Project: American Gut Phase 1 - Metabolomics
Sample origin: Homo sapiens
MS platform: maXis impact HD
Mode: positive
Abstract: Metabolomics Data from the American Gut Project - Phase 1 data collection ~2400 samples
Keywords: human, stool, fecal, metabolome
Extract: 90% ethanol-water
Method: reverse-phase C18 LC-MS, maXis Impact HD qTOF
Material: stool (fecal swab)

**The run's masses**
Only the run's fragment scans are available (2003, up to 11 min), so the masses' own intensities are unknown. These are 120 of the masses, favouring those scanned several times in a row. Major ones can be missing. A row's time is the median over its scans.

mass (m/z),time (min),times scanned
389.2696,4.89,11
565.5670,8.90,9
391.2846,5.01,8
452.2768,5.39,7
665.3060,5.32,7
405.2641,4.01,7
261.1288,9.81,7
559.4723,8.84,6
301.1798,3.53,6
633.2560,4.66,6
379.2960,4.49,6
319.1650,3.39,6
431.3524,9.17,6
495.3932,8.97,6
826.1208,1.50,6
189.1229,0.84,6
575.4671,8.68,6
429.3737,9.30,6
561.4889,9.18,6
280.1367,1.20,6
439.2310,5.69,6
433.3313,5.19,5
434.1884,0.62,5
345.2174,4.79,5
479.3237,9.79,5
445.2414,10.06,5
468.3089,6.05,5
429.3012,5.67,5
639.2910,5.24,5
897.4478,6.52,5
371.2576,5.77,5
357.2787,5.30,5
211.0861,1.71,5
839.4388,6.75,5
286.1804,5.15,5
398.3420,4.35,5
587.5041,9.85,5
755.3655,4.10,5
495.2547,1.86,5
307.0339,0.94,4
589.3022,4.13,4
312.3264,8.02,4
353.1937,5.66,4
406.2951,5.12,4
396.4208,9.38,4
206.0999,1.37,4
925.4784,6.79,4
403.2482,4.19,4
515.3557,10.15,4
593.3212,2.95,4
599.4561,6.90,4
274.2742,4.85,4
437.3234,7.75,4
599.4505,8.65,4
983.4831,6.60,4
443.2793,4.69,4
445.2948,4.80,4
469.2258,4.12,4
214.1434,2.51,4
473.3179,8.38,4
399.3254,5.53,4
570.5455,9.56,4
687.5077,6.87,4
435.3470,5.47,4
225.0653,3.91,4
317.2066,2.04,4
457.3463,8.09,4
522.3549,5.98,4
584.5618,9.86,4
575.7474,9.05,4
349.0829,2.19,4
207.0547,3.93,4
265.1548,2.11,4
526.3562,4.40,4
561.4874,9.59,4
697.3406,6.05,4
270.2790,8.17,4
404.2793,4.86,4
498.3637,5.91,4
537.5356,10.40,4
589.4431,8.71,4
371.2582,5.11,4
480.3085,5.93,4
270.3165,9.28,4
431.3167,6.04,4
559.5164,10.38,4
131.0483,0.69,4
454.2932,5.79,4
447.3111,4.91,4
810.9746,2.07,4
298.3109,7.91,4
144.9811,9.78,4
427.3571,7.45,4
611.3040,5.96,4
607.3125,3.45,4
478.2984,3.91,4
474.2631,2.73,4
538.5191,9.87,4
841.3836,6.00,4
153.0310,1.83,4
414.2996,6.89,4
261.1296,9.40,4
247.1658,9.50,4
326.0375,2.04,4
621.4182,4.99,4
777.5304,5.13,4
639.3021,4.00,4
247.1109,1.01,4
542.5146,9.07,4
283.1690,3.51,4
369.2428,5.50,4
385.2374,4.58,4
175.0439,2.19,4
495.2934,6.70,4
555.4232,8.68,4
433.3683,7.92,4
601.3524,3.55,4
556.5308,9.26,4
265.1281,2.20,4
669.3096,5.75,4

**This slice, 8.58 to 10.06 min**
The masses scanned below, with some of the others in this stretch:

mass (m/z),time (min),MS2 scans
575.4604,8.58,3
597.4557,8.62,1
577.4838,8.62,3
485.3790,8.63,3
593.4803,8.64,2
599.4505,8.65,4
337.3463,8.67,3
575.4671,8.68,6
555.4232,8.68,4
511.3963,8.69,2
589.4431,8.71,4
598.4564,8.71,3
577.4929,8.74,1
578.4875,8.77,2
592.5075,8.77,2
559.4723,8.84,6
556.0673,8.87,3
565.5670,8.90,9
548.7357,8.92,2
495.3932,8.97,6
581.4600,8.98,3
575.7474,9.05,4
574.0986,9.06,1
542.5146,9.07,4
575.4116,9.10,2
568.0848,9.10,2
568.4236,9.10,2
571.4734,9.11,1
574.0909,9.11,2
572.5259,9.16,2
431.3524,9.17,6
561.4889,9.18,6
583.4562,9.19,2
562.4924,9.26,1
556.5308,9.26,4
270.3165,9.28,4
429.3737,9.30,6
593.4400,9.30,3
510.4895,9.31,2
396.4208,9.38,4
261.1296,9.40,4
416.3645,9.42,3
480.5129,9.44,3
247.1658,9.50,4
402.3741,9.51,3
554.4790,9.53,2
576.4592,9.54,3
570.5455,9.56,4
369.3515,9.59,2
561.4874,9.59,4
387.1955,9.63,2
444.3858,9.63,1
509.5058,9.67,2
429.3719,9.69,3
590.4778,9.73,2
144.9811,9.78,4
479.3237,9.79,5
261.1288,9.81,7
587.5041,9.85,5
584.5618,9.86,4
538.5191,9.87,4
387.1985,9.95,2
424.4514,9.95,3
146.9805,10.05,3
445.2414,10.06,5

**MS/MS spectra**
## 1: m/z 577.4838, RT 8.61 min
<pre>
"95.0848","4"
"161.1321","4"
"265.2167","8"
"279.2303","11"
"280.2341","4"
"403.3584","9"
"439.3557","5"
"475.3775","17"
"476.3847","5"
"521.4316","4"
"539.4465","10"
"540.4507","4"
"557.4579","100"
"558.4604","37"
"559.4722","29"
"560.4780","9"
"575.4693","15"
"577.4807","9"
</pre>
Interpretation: Composition C36H65O5+; not identified further. A better scan would help confirm this.

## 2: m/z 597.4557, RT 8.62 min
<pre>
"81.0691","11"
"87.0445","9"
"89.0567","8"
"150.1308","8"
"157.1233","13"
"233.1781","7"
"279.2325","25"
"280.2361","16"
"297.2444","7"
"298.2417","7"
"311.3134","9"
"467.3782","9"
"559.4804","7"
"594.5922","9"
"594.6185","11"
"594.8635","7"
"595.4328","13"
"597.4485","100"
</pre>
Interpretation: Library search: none. No confident formula. By mass alone: 87.0445 C4H7O2+, 81.0691 C6H9+.

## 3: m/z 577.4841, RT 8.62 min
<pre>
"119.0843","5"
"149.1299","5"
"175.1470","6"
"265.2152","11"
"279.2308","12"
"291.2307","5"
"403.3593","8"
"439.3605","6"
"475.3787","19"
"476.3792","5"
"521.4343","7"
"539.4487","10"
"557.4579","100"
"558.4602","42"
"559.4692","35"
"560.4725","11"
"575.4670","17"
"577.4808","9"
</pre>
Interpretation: Ion formula probably C36H65O5+. A better scan would help confirm this.

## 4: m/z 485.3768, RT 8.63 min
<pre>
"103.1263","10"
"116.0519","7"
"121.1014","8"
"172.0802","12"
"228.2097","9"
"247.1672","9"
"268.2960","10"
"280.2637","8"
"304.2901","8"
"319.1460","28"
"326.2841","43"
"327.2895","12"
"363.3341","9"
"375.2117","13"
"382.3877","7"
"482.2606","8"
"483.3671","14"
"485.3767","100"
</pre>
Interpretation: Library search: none. No confident formula. By mass alone: 121.1014 C9H13+.

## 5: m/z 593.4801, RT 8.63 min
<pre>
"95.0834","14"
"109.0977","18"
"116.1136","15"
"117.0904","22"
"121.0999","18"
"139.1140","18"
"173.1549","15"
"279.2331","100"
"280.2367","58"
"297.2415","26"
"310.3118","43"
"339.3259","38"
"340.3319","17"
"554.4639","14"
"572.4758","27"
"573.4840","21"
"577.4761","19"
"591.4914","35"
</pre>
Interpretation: Ion formula probably C36H65O6+. A better scan would help confirm this. Some main peaks are unassigned, so the spectrum may be mixed.

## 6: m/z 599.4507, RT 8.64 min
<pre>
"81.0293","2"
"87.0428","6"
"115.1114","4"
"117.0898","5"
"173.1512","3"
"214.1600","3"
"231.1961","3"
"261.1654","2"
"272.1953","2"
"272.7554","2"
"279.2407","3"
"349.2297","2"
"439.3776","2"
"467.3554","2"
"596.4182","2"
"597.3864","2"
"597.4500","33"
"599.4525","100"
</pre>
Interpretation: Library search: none. No confident formula. By mass alone: 115.1114 C7H15O+, 87.0428 C4H7O2+.

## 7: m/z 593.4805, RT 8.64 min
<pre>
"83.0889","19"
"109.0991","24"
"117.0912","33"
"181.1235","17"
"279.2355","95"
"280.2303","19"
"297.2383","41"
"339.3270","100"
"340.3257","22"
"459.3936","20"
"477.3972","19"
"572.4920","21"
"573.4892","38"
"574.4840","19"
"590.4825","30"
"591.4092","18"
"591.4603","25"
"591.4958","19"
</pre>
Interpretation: Ion formula probably C36H65O6+. A better scan would help confirm this. Some main peaks are unassigned, so the spectrum may be mixed.

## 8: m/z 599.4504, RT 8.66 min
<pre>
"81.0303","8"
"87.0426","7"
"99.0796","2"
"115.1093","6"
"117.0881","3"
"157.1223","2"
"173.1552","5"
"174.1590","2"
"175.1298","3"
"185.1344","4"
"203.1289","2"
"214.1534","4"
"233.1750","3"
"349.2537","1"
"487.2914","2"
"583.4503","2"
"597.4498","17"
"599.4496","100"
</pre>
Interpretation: Ion formula probably C32H64NaO8+. Another ion of the same compound would help confirm this.

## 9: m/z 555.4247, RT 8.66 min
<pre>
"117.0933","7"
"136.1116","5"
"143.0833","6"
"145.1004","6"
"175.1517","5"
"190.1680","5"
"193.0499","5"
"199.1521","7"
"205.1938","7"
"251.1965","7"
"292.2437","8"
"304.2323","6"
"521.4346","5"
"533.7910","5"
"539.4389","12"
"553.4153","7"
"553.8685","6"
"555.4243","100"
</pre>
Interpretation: Composition C30H60NaO7+; not identified further. A better scan would help confirm this.

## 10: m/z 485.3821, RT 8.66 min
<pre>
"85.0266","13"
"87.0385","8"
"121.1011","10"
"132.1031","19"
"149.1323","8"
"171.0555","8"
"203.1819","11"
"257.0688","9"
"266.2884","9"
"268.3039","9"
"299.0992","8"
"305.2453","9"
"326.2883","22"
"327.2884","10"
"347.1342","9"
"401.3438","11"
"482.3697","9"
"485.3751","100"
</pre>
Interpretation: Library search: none. No confident formula. By mass alone: 149.1323 C11H17+, 121.1011 C9H13+.

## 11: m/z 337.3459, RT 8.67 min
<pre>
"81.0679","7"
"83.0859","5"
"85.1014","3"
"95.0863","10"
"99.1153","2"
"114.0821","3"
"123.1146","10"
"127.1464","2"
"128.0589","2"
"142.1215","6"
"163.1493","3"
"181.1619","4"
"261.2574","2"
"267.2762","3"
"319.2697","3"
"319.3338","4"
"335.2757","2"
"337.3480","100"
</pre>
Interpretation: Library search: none. No confident formula. Mass differences fit H2O to 319.3338. By mass alone: 85.1014 C6H13+, 83.0859 C6H11+.

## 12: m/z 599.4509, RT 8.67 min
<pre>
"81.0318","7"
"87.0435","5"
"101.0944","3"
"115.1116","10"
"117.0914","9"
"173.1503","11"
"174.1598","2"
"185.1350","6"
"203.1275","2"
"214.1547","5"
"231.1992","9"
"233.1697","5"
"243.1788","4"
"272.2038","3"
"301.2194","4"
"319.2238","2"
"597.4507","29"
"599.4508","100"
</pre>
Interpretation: Ion formula probably C32H64NaO8+. Another ion of the same compound would help confirm this.

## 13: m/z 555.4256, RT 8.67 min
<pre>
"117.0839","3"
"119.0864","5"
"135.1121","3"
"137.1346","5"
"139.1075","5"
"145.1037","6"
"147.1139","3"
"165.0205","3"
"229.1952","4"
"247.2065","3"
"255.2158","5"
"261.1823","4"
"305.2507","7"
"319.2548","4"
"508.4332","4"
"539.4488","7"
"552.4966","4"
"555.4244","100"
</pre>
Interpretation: Ion formula probably C30H60NaO7+. A better scan would help confirm this.

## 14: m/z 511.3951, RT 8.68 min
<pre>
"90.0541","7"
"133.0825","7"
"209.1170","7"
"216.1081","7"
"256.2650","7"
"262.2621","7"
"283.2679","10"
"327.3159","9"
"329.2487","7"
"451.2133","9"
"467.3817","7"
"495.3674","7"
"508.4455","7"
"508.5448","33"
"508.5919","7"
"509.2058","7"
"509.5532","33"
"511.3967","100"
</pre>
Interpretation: Ion formula probably C28H56NaO6+. A better scan would help confirm this.

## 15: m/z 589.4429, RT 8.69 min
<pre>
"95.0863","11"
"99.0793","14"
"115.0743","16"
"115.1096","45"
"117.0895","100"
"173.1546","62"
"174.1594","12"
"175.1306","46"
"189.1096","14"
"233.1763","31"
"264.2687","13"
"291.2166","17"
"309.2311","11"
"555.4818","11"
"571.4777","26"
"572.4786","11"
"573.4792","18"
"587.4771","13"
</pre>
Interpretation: Ion formula probably C36H61O6+. A better scan would help confirm this. Some main peaks are unassigned, so the spectrum may be mixed.

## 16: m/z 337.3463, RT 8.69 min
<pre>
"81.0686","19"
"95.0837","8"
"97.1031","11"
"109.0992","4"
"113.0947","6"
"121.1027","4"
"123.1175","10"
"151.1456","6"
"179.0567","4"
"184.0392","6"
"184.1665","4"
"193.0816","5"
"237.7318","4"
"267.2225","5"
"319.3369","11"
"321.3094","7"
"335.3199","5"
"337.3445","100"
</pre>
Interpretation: Ion formula probably C23H45O+. A better scan would help confirm this.

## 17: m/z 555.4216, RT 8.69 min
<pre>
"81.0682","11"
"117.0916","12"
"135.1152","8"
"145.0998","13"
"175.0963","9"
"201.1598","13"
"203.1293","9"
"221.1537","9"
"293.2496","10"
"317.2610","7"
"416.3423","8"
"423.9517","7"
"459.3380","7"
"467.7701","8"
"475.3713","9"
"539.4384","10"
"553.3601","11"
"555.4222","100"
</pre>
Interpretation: Composition C30H60NaO7+; not identified further. A better scan would help confirm this.

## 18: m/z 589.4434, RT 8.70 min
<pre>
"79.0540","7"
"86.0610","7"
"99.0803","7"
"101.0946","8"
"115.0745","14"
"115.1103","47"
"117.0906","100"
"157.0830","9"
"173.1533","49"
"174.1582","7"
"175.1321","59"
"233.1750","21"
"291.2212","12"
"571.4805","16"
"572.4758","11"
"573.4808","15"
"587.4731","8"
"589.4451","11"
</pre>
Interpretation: Ion formula probably C36H61O6+. A better scan would help confirm this.

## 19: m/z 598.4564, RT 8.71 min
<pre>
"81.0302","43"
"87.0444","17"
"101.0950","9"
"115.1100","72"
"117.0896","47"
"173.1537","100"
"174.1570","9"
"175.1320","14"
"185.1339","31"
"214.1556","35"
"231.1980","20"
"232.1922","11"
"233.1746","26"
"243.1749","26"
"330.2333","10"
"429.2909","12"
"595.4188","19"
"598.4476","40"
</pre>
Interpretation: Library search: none. No confident formula. By mass alone: 173.1537 C10H21O2+, 87.0444 C4H7O2+.

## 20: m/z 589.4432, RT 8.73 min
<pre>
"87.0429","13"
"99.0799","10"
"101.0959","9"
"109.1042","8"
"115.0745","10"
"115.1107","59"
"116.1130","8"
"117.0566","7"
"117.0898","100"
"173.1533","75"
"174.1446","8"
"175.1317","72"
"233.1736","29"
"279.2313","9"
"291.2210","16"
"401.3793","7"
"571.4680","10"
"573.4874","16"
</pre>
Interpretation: Ion formula probably C36H61O6+. A better scan would help confirm this.

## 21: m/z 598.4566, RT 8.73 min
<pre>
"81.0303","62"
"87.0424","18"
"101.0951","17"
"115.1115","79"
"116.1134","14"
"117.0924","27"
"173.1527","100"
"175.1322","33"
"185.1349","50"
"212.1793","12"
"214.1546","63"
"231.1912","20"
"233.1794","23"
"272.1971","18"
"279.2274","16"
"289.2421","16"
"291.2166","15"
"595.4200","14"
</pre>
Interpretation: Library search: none. No confident formula. By mass alone: 115.1115 C7H15O+.

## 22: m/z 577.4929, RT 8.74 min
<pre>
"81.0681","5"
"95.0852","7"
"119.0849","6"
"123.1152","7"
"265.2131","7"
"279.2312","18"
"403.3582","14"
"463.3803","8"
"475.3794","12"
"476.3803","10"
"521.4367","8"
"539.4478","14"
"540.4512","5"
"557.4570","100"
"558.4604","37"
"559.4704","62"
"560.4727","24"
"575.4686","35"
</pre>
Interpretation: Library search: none. No confident formula. By mass alone: 119.0849 C9H11+, 95.0852 C7H11+.

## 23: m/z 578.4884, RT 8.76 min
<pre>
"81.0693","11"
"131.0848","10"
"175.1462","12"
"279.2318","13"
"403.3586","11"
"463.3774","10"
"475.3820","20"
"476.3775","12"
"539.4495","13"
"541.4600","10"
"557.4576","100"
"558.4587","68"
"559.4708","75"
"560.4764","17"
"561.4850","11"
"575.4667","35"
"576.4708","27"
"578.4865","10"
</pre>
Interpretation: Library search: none. No confident formula. By mass alone: 131.0848 C10H11+, 81.0693 C6H9+.

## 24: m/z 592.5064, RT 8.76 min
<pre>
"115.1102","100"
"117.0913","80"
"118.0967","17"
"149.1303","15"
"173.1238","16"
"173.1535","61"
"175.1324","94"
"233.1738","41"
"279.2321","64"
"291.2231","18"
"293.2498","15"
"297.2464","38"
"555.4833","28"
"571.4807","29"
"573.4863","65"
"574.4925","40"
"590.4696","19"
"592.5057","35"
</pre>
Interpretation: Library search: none. No confident formula. Mass differences fit H2O to 574.4925. By mass alone: 173.1535 C10H21O2+, 117.0913 C6H13O2+.

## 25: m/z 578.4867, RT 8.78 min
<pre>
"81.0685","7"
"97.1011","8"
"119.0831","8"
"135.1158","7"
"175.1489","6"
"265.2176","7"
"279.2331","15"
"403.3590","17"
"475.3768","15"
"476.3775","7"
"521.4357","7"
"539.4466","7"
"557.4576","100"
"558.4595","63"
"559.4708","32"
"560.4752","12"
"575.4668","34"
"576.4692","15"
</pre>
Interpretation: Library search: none. No confident formula. By mass alone: 135.1158 C10H15+, 97.1011 C7H13+.

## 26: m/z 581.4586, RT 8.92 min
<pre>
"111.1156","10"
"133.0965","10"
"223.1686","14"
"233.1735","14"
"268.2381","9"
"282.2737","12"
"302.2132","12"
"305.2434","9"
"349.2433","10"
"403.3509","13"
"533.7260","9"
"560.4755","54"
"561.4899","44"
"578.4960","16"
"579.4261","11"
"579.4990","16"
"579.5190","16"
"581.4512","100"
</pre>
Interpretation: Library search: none. No confident formula. By mass alone: 133.0965 C5H13N2O2+, 111.1156 C8H15+.

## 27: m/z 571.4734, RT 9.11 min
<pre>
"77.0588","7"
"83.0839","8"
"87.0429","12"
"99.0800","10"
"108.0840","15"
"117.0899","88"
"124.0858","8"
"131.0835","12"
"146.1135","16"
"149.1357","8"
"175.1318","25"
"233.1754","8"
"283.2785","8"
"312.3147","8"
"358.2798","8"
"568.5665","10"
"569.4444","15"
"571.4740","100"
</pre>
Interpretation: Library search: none. No confident formula. By mass alone: 124.0858 C6H10N3+, 87.0429 C4H7O2+, 77.0588 C3H9O2+.

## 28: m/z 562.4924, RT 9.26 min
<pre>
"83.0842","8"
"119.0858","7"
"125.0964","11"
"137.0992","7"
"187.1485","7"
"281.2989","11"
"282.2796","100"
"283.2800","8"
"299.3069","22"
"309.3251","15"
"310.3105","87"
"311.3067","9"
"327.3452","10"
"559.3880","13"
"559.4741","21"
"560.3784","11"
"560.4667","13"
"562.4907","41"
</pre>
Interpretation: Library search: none. Formula candidates: C34H64N3O3+ 0.09. By mass alone: 125.0964 C8H13O+, 119.0858 C9H11+.

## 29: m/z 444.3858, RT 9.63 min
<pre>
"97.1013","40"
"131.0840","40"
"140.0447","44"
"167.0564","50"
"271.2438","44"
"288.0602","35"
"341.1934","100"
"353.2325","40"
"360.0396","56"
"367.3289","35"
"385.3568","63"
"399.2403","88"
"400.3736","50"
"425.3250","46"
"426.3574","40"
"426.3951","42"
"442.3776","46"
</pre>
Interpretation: Ion formula probably C29H50NO2+. A better scan would help confirm this.

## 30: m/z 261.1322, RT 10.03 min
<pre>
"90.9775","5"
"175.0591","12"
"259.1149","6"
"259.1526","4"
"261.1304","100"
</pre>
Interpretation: Ion formula probably C11H18N4NaO2+.

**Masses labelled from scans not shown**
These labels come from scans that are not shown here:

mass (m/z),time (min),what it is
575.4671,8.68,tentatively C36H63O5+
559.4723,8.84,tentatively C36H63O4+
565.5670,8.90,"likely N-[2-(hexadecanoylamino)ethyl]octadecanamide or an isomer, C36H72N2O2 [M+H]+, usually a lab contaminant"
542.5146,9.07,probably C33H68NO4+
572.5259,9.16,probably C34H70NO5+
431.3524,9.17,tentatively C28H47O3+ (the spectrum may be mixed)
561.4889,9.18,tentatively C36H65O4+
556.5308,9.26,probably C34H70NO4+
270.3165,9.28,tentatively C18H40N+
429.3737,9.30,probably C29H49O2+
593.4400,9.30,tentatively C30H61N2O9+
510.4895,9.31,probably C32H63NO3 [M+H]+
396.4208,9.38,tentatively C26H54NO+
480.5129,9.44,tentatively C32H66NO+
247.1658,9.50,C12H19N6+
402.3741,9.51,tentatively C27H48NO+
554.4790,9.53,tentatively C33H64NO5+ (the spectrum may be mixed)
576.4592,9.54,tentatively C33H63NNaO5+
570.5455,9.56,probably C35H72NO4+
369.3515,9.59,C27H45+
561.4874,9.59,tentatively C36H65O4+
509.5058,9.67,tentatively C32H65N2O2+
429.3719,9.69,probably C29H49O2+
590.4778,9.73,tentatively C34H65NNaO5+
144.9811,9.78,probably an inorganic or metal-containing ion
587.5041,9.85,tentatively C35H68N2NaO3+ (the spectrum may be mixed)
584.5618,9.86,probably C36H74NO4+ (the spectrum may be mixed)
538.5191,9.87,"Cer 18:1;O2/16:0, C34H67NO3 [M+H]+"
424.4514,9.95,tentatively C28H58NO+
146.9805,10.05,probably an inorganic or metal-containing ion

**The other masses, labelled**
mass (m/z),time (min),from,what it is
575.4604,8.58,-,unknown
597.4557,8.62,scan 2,unknown
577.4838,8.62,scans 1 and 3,probably C36H65O5+
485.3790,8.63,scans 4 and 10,unknown
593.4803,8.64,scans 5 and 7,tentatively C36H65O6+ (the spectrum may be mixed)
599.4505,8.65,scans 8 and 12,tentatively C32H64NaO8+
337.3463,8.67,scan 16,tentatively C23H45O+
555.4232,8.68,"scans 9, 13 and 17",probably C30H60NaO7+
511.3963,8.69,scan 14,tentatively C28H56NaO6+
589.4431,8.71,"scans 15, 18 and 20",tentatively C36H61O6+ (the spectrum may be mixed)
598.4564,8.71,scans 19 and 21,unknown
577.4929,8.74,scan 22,unknown
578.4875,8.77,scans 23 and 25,unknown
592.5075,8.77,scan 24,unknown
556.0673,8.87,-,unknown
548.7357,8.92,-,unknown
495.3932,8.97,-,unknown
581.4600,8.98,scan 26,unknown
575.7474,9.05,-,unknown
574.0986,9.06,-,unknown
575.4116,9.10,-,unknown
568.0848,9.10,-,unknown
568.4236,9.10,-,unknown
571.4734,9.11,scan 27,unknown
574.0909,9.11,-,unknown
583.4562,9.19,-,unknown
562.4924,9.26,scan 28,unknown
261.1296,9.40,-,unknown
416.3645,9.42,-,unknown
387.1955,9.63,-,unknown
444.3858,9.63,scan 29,tentatively C29H50NO2+
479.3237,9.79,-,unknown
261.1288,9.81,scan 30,tentatively C11H18N4NaO2+
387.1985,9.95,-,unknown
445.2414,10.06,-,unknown